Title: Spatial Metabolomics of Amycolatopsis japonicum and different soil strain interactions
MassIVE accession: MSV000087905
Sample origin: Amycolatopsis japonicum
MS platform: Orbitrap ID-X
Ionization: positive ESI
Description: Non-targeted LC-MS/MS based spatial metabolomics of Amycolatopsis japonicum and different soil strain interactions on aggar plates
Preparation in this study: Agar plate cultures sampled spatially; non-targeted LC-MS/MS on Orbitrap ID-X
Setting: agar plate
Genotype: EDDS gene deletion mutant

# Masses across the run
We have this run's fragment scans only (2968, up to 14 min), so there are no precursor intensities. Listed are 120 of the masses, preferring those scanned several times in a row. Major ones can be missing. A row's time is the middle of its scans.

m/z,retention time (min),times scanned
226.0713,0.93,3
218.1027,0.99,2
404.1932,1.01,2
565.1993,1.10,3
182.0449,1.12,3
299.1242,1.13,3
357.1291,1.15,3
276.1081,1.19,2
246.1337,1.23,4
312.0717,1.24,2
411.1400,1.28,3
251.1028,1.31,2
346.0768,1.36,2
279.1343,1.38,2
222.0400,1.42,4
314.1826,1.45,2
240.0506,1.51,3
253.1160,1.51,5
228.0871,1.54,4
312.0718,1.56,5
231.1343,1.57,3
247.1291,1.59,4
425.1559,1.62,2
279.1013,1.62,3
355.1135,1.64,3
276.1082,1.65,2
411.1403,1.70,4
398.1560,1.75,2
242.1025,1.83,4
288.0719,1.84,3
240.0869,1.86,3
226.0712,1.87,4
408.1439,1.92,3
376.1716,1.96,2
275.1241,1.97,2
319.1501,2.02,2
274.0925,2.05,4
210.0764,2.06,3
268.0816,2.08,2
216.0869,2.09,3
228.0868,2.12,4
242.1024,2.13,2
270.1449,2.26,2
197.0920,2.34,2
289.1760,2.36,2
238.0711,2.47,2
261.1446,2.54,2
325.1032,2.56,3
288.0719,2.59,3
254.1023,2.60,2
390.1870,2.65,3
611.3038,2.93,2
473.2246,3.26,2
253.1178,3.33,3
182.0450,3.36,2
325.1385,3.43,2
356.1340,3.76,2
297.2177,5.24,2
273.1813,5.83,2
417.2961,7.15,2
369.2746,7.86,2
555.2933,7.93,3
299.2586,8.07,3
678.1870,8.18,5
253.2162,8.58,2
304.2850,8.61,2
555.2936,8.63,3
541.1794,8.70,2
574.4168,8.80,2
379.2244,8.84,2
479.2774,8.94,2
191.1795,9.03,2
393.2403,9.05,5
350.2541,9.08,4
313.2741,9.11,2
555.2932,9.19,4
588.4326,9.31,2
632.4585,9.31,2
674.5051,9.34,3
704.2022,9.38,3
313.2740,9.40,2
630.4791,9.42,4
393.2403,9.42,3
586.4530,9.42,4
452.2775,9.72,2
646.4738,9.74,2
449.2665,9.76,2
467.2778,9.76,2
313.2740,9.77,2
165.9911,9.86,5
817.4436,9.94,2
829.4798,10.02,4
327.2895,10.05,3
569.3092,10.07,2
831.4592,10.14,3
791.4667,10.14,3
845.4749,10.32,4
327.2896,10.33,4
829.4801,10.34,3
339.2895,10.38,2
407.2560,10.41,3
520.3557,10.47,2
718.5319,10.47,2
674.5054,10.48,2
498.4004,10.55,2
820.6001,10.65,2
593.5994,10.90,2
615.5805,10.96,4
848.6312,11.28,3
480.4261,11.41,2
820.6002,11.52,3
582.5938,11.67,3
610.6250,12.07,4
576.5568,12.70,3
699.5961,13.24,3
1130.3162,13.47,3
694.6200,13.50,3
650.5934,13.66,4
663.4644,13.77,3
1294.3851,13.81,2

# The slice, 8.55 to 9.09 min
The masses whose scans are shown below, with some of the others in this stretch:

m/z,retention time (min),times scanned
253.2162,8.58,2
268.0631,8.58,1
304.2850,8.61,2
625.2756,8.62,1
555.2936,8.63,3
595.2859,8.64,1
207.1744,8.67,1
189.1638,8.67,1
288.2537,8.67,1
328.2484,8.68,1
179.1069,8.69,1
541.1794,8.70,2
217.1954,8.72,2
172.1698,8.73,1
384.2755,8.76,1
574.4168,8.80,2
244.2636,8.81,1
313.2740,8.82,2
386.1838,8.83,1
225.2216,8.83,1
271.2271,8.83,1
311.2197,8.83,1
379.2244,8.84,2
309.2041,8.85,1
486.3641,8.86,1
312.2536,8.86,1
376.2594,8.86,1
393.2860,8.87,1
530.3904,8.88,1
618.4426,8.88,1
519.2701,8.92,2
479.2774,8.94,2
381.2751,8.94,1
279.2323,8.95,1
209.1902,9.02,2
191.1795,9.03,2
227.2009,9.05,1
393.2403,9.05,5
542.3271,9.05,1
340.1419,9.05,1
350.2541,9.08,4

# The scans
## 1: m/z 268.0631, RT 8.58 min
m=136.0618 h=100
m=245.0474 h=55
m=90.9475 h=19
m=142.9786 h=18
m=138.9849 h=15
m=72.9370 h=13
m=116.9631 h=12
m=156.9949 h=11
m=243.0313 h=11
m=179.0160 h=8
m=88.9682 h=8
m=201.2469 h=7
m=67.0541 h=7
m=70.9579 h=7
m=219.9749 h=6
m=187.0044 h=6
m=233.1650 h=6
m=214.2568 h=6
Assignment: Low-mass fragments fit 136.0618 C5H6N5+, 67.0541 C5H7+. Often a marker: 136.0618 (protonated adenine); isomers are possible. No confident formula. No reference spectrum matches.

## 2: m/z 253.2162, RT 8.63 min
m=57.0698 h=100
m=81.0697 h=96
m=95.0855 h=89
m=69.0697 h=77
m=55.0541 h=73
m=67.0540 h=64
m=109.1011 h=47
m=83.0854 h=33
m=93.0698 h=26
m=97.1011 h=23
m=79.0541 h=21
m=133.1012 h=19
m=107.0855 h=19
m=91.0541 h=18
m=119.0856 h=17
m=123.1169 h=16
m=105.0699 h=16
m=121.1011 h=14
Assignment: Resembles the [M+H]+ spectrum of FA 16:1 (m/z 255.2319); the precursor differs by -H2. Ion C16H29O2+, neutral C16H28O2. Reads as two fewer hydrogens (one more ring or double bond). The scaffold is a hypothesis.
Peak assignments: m/z 55.0541 C4H7+; m/z 57.0698 C4H9+; m/z 67.0540 C5H7+; m/z 69.0697 C5H9+; m/z 79.0541 C6H7+; m/z 81.0697 C6H9+; m/z 83.0854 C6H11+; m/z 91.0541 C7H7+; m/z 93.0698 C7H9+; m/z 95.0855 C7H11+; m/z 97.1011 C7H13+; m/z 105.0699 C8H9+; m/z 107.0855 C8H11+; m/z 109.1011 C8H13+; m/z 119.0856 C9H11+; m/z 121.1011 C9H13+; m/z 123.1169 C9H15+; m/z 133.1012 C10H13+

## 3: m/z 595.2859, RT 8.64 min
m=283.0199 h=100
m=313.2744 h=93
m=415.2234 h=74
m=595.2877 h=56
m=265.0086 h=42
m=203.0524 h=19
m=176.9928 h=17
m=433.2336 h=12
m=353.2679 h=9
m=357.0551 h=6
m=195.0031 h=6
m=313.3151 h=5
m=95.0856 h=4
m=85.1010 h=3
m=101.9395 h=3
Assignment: Likely the lipid LPI 16:0 (C25H49O12P, [M+Na]+).
Peak assignments: m/z 95.0856 C7H11+; m/z 176.9928 C3H7NaO5P+; m/z 195.0031 C3H9NaO6P+; m/z 203.0524 C6H12NaO6+; m/z 265.0086 C6H11NaO8P+; m/z 313.2744 C19H37O3+; m/z 353.2679 C21H37O4+; m/z 357.0551 C9H19NaO11P+; m/z 595.2877 precursor

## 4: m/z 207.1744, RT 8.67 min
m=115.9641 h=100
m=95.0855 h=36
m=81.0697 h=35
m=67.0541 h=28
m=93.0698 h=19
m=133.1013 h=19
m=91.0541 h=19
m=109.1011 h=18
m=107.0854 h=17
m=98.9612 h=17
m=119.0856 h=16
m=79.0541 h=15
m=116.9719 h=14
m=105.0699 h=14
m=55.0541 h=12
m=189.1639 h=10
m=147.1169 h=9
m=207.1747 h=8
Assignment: Ion formula C14H23O+; adduct and structure open.
Peak assignments: m/z 55.0541 C4H7+; m/z 67.0541 C5H7+; m/z 79.0541 C6H7+; m/z 81.0697 C6H9+; m/z 91.0541 C7H7+; m/z 93.0698 C7H9+; m/z 95.0855 C7H11+; m/z 105.0699 C8H9+; m/z 107.0854 C8H11+; m/z 109.1011 C8H13+; m/z 119.0856 C9H11+; m/z 133.1013 C10H13+; m/z 147.1169 C11H15+; m/z 189.1639 C14H21+; m/z 207.1747 precursor

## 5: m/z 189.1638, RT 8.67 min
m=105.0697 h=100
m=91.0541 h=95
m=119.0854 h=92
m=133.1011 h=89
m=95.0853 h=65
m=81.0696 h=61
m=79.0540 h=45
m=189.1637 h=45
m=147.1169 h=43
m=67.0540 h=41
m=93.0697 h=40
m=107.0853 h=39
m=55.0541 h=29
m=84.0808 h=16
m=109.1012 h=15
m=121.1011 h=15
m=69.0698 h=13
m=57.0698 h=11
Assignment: The ion is best explained as C14H21+.
Peak assignments: m/z 55.0541 C4H7+; m/z 57.0698 C4H9+; m/z 67.0540 C5H7+; m/z 69.0698 C5H9+; m/z 79.0540 C6H7+; m/z 81.0696 C6H9+; m/z 91.0541 C7H7+; m/z 93.0697 C7H9+; m/z 95.0853 C7H11+; m/z 105.0697 C8H9+; m/z 107.0853 C8H11+; m/z 109.1012 C8H13+; m/z 119.0854 C9H11+; m/z 121.1011 C9H13+; m/z 133.1011 C10H13+; m/z 147.1169 C11H15+; m/z 189.1637 precursor

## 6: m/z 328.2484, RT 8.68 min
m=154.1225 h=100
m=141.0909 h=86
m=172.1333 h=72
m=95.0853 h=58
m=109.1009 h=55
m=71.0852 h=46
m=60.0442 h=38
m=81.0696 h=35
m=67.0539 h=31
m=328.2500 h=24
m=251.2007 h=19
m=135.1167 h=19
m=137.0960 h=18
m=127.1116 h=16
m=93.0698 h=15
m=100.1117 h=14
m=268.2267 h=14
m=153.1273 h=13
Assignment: Ion formula C18H34NO4+; adduct and structure open.
Peak assignments: m/z 60.0442 C2H6NO+; m/z 67.0539 C5H7+; m/z 71.0852 C5H11+; m/z 81.0696 C6H9+; m/z 93.0698 C7H9+; m/z 95.0853 C7H11+; m/z 100.1117 C6H14N+; m/z 109.1009 C8H13+; m/z 127.1116 C8H15O+; m/z 135.1167 C10H15+; m/z 137.0960 C9H13O+; m/z 141.0909 C8H13O2+; m/z 153.1273 C10H17O+; m/z 154.1225 C9H16NO+; m/z 172.1333 C9H18NO2+; m/z 251.2007 C16H27O2+; m/z 268.2267 C16H30NO2+; m/z 328.2500 precursor

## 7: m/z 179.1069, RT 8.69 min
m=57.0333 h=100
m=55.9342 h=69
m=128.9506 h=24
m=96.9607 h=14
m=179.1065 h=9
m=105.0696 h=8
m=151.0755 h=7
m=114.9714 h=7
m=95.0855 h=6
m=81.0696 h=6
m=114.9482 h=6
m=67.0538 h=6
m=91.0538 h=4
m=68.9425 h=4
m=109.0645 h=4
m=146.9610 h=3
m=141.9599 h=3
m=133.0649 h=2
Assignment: C11H15O2+; most likely C11H14O2 as [M+H]+. No structure assigned. Much of the strong signal is not assigned to this ion.

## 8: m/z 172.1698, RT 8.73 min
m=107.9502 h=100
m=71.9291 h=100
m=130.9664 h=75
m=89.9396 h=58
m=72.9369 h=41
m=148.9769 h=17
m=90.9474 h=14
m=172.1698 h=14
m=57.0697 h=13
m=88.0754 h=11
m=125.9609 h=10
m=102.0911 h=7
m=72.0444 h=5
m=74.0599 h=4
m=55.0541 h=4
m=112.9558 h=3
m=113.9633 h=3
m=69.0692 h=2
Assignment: Tentative composition C10H22NO+. Much of the strong signal is not assigned to this ion.

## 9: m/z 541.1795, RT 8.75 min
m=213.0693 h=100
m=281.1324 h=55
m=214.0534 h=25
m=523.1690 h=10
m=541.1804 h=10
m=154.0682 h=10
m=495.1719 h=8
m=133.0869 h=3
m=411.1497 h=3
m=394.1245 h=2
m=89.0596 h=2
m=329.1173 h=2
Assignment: Losses from the precursor: H2O to 523.1690. Formula candidates: C31H29N2O5S+ 0.62. If right, neutral C31H28N2O5S, [M+H]+. If C31H29N2O5S+: assigned product ions: 523.1690 C31H27N2O4S+, 495.1719 C30H27N2O3S+, 214.0534 C9H12NO3S+, 154.0682 C8H12NS+. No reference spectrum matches.

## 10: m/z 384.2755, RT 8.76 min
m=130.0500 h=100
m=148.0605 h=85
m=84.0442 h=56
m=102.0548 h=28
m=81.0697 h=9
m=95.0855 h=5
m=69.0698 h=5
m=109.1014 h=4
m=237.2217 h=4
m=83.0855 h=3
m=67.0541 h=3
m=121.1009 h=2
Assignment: C21H37NO5, seen as [M+H]+: FA 16:1 amide of glutamic acid. (N-acyl amide).
Peak assignments: m/z 81.0697 C6H9+; m/z 83.0855 C6H11+; m/z 84.0442 C4H6NO+; m/z 95.0855 C7H11+; m/z 102.0548 C4H8NO2+; m/z 109.1014 C8H13+; m/z 121.1009 C9H13+; m/z 130.0500 C5H8NO3+; m/z 148.0605 C5H10NO4+; m/z 237.2217 C16H29O+

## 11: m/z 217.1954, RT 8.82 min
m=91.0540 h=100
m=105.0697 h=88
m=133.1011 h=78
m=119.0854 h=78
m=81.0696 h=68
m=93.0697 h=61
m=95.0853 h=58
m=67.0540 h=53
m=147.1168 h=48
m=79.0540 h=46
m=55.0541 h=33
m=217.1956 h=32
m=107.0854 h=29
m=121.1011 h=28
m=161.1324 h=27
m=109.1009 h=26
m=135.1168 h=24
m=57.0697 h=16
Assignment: Ion formula C16H25+; adduct and structure open.
Peak assignments: m/z 55.0541 C4H7+; m/z 57.0697 C4H9+; m/z 67.0540 C5H7+; m/z 79.0540 C6H7+; m/z 81.0696 C6H9+; m/z 91.0540 C7H7+; m/z 93.0697 C7H9+; m/z 95.0853 C7H11+; m/z 105.0697 C8H9+; m/z 107.0854 C8H11+; m/z 109.1009 C8H13+; m/z 119.0854 C9H11+; m/z 121.1011 C9H13+; m/z 133.1011 C10H13+; m/z 135.1168 C10H15+; m/z 147.1168 C11H15+; m/z 161.1324 C12H17+; m/z 217.1956 precursor

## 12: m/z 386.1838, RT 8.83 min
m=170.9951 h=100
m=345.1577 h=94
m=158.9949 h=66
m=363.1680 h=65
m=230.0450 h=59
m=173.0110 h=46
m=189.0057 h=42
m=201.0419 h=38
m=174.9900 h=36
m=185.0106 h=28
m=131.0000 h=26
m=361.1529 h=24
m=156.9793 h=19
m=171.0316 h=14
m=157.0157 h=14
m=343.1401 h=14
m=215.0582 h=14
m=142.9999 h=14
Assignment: No confident formula. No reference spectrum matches.

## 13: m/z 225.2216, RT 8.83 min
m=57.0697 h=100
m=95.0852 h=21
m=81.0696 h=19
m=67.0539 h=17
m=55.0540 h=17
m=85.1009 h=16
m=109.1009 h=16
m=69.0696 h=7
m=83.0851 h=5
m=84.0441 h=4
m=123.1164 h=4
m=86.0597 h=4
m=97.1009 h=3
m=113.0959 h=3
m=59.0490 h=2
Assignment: Ion formula C15H29O+; adduct and structure open. Likely class: Fatty Acyls.
Peak assignments: m/z 55.0540 C4H7+; m/z 57.0697 C4H9+; m/z 67.0539 C5H7+; m/z 69.0696 C5H9+; m/z 81.0696 C6H9+; m/z 83.0851 C6H11+; m/z 85.1009 C6H13+; m/z 95.0852 C7H11+; m/z 109.1009 C8H13+

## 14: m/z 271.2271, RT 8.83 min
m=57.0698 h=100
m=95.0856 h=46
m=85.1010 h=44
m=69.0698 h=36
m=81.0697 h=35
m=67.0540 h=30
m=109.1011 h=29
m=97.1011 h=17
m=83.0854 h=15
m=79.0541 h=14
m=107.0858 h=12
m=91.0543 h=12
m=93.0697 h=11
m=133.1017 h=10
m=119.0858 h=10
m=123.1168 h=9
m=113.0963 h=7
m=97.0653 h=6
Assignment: Ion formula C16H31O3+; adduct and structure open. Likely class: Fatty Acyls.
Peak assignments: m/z 57.0698 C4H9+; m/z 67.0540 C5H7+; m/z 69.0698 C5H9+; m/z 79.0541 C6H7+; m/z 81.0697 C6H9+; m/z 83.0854 C6H11+; m/z 85.1010 C6H13+; m/z 91.0543 C7H7+; m/z 93.0697 C7H9+; m/z 95.0856 C7H11+; m/z 97.0653 C6H9O+; m/z 97.1011 C7H13+; m/z 107.0858 C8H11+; m/z 109.1011 C8H13+; m/z 113.0963 C7H13O+; m/z 119.0858 C9H11+; m/z 123.1168 C9H15+; m/z 133.1017 C10H13+

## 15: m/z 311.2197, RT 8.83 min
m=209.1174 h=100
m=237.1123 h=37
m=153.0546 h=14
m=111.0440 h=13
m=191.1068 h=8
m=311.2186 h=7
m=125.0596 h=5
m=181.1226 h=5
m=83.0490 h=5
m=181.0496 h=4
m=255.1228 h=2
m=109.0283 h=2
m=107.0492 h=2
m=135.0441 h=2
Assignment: Low-mass fragments fit 153.0546 C8H9O3+, 125.0596 C7H9O2+, 111.0440 C6H7O2+. No confident formula. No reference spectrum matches.

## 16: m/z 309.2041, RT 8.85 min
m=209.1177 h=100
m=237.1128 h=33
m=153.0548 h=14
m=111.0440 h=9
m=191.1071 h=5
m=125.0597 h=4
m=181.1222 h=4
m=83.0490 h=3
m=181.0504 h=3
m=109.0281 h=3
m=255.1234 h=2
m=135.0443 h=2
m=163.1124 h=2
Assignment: Low-mass fragments fit 111.0440 C6H7O2+. No confident formula. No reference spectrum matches.

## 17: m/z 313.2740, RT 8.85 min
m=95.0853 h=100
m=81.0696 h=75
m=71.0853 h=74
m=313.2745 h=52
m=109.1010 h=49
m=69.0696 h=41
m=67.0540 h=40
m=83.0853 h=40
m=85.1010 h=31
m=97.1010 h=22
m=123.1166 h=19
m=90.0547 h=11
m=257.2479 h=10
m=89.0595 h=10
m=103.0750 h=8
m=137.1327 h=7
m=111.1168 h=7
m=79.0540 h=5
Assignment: Ion formula C19H37O3+; adduct and structure open. Likely class: Glycerolipids.
Peak assignments: m/z 67.0540 C5H7+; m/z 69.0696 C5H9+; m/z 71.0853 C5H11+; m/z 79.0540 C6H7+; m/z 81.0696 C6H9+; m/z 83.0853 C6H11+; m/z 85.1010 C6H13+; m/z 95.0853 C7H11+; m/z 97.1010 C7H13+; m/z 103.0750 C5H11O2+; m/z 109.1010 C8H13+; m/z 111.1168 C8H15+; m/z 123.1166 C9H15+; m/z 137.1327 C10H17+; m/z 257.2479 C16H33O2+; m/z 313.2745 precursor

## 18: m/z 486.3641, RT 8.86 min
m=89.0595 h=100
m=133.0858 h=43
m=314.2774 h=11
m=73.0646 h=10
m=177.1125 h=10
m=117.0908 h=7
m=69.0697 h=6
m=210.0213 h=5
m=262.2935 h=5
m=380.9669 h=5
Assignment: C23H52NO9+; most likely C23H48O9 as [M+NH4]+. No structure assigned. Likely class: Organooxygen compounds.
Peak assignments: m/z 69.0697 C5H9+; m/z 73.0646 C4H9O+; m/z 89.0595 C4H9O2+; m/z 117.0908 C6H13O2+; m/z 133.0858 C6H13O3+; m/z 177.1125 C8H17O4+
Possible structures for C23H48O9 [M+NH4]+ (probability): 0.51 CCCCCCCOCCOCCOCCOCCOCCOCCOCCOCCO; 0.07 CCC(C)CCCOCCOCCOCCOCCOCCOCCOCCOCCO; 0.42 not listed

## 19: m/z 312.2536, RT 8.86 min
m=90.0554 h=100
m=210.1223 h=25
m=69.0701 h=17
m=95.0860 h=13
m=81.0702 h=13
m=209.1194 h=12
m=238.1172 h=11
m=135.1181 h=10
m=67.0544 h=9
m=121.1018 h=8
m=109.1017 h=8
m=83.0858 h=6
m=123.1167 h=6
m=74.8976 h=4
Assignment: Likely the lipid FA 15:1 amide of alanine (C18H33NO3, [M+H]+).
Peak assignments: m/z 67.0544 C5H7+; m/z 69.0701 C5H9+; m/z 81.0702 C6H9+; m/z 83.0858 C6H11+; m/z 90.0554 C3H8NO2+; m/z 95.0860 C7H11+; m/z 109.1017 C8H13+; m/z 121.1018 C9H13+; m/z 123.1167 C9H15+

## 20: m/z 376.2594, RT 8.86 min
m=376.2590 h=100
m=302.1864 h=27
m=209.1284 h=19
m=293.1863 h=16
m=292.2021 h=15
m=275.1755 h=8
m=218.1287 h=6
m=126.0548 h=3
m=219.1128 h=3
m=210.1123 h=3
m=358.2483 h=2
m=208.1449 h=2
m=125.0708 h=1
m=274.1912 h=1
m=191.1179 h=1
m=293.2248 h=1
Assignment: Ion formula C21H34N3O3+; adduct and structure open. Likely class: Benzene and substituted derivatives.
Peak assignments: m/z 125.0708 C6H9N2O+; m/z 126.0548 C6H8NO2+; m/z 208.1449 C11H18N3O+; m/z 209.1284 C11H17N2O2+; m/z 210.1123 C11H16NO3+; m/z 218.1287 C12H16N3O+; m/z 219.1128 C12H15N2O2+; m/z 275.1755 C16H23N2O2+; m/z 292.2021 C16H26N3O2+; m/z 293.1863 C16H25N2O3+; m/z 302.1864 C17H24N3O2+; m/z 358.2483 C21H32N3O2+; m/z 376.2590 precursor

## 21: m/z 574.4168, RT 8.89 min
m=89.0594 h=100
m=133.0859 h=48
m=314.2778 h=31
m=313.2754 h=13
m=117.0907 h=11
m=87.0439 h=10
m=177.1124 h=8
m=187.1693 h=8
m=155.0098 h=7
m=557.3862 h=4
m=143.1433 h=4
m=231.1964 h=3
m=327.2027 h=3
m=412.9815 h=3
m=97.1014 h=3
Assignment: C27H60NO11+; most likely C27H56O11 as [M+NH4]+. No structure assigned. Likely class: Organooxygen compounds.
Peak assignments: m/z 87.0439 C4H7O2+; m/z 89.0594 C4H9O2+; m/z 117.0907 C6H13O2+; m/z 133.0859 C6H13O3+; m/z 177.1124 C8H17O4+; m/z 187.1693 C11H23O2+; m/z 313.2754 C22H35N+•
Possible structures for C27H56O11 [M+NH4]+ (probability): 0.52 CCCCCCCOCCOCCOCCOCCOCCOCCOCCOCCOCCOCCO; 0.48 not listed

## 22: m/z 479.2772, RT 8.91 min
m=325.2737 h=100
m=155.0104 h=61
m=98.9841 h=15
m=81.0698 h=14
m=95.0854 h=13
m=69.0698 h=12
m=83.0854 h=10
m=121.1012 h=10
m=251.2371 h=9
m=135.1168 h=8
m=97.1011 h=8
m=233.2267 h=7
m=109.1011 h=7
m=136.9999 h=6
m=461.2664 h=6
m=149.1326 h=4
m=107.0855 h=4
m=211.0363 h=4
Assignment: Ion formula C23H44O8P+; adduct and structure open. Likely class: Glycerophospholipids.
Peak assignments: m/z 69.0698 C5H9+; m/z 81.0698 C6H9+; m/z 83.0854 C6H11+; m/z 95.0854 C7H11+; m/z 97.1011 C7H13+; m/z 98.9841 H4O4P+; m/z 109.1011 C8H13+; m/z 121.1012 C9H13+; m/z 135.1168 C10H15+; m/z 136.9999 C3H6O4P+; m/z 149.1326 C11H17+; m/z 155.0104 C3H8O5P+; m/z 233.2267 C17H29+; m/z 251.2371 C17H31O+; m/z 325.2737 C20H37O3+; m/z 461.2664 C23H42O7P+

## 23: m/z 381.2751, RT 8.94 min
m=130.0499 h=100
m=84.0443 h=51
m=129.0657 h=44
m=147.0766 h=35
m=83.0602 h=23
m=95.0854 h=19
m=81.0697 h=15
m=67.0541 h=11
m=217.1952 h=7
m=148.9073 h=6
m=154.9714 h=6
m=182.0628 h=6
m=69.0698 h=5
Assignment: Ion formula C21H37N2O4+; adduct and structure open. Likely class: Carboxylic acids and derivatives.
Peak assignments: m/z 67.0541 C5H7+; m/z 69.0698 C5H9+; m/z 81.0697 C6H9+; m/z 83.0602 C4H7N2+; m/z 84.0443 C4H6NO+; m/z 95.0854 C7H11+; m/z 129.0657 C5H9N2O2+; m/z 130.0499 C5H8NO3+; m/z 147.0766 C5H11N2O3+; m/z 217.1952 C16H25+

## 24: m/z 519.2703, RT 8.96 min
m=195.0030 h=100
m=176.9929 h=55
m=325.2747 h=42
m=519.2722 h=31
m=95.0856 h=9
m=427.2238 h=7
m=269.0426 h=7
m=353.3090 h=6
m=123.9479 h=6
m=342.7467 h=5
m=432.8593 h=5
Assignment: C23H45NaO9P+; most likely C23H45O9P as [M+Na]+. No structure assigned. Likely class: Glycerophospholipids.
Peak assignments: m/z 95.0856 C7H11+; m/z 176.9929 C3H7NaO5P+; m/z 195.0030 C3H9NaO6P+; m/z 427.2238 C22H36O6P+; m/z 519.2722 precursor

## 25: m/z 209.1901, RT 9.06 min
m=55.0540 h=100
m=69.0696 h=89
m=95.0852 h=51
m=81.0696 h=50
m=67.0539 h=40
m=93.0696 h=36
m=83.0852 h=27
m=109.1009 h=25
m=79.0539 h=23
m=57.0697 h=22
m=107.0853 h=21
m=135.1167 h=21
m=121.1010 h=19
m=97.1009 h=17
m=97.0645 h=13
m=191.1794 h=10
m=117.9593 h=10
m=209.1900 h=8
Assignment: Ion formula C14H25O+; adduct and structure open. Likely class: Fatty Acyls.
Peak assignments: m/z 55.0540 C4H7+; m/z 57.0697 C4H9+; m/z 67.0539 C5H7+; m/z 69.0696 C5H9+; m/z 79.0539 C6H7+; m/z 81.0696 C6H9+; m/z 83.0852 C6H11+; m/z 93.0696 C7H9+; m/z 95.0852 C7H11+; m/z 97.0645 C6H9O+; m/z 97.1009 C7H13+; m/z 107.0853 C8H11+; m/z 109.1009 C8H13+; m/z 121.1010 C9H13+; m/z 135.1167 C10H15+; m/z 191.1794 C14H23+; m/z 209.1900 precursor

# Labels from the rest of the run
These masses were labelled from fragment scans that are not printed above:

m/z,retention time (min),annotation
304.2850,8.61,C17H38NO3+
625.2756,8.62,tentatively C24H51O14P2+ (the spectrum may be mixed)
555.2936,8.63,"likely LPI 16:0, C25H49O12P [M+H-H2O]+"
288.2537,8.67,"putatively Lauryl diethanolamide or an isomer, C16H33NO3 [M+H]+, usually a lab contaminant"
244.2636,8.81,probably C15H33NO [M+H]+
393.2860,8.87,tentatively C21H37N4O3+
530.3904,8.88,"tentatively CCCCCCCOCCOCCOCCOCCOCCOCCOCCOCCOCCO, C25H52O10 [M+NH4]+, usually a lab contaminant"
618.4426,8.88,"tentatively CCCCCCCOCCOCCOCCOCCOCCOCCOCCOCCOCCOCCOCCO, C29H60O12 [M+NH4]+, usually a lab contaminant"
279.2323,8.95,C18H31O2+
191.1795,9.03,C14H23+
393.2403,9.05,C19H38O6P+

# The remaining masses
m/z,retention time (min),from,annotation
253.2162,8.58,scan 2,probably C16H28O2 [M+H]+
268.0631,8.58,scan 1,not assigned
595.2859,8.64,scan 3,"likely LPI 16:0, C25H49O12P [M+Na]+"
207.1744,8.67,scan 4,C14H23O+
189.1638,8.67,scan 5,C14H21+
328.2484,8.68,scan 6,C18H34NO4+
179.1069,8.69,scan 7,probably C11H14O2 [M+H]+ (the spectrum may be mixed)
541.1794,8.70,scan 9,not assigned
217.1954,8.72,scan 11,C16H25+
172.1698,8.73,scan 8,tentatively C10H22NO+ (the spectrum may be mixed)
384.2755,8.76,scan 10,"putatively FA 16:1 amide of glutamic acid, C21H37NO5 [M+H]+"
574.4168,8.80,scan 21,probably C27H56O11 [M+NH4]+
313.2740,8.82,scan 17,C19H37O3+
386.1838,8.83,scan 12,not assigned
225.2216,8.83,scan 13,C15H29O+
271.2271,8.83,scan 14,C16H31O3+
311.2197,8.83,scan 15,not assigned
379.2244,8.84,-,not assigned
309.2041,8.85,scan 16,not assigned
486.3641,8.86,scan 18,probably C23H48O9 [M+NH4]+
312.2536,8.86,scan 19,"likely FA 15:1 amide of alanine, C18H33NO3 [M+H]+"
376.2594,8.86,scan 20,C21H34N3O3+
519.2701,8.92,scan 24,probably C23H45O9P [M+Na]+
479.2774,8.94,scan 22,C23H44O8P+
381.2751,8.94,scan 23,C21H37N2O4+
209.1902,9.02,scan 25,C14H25O+
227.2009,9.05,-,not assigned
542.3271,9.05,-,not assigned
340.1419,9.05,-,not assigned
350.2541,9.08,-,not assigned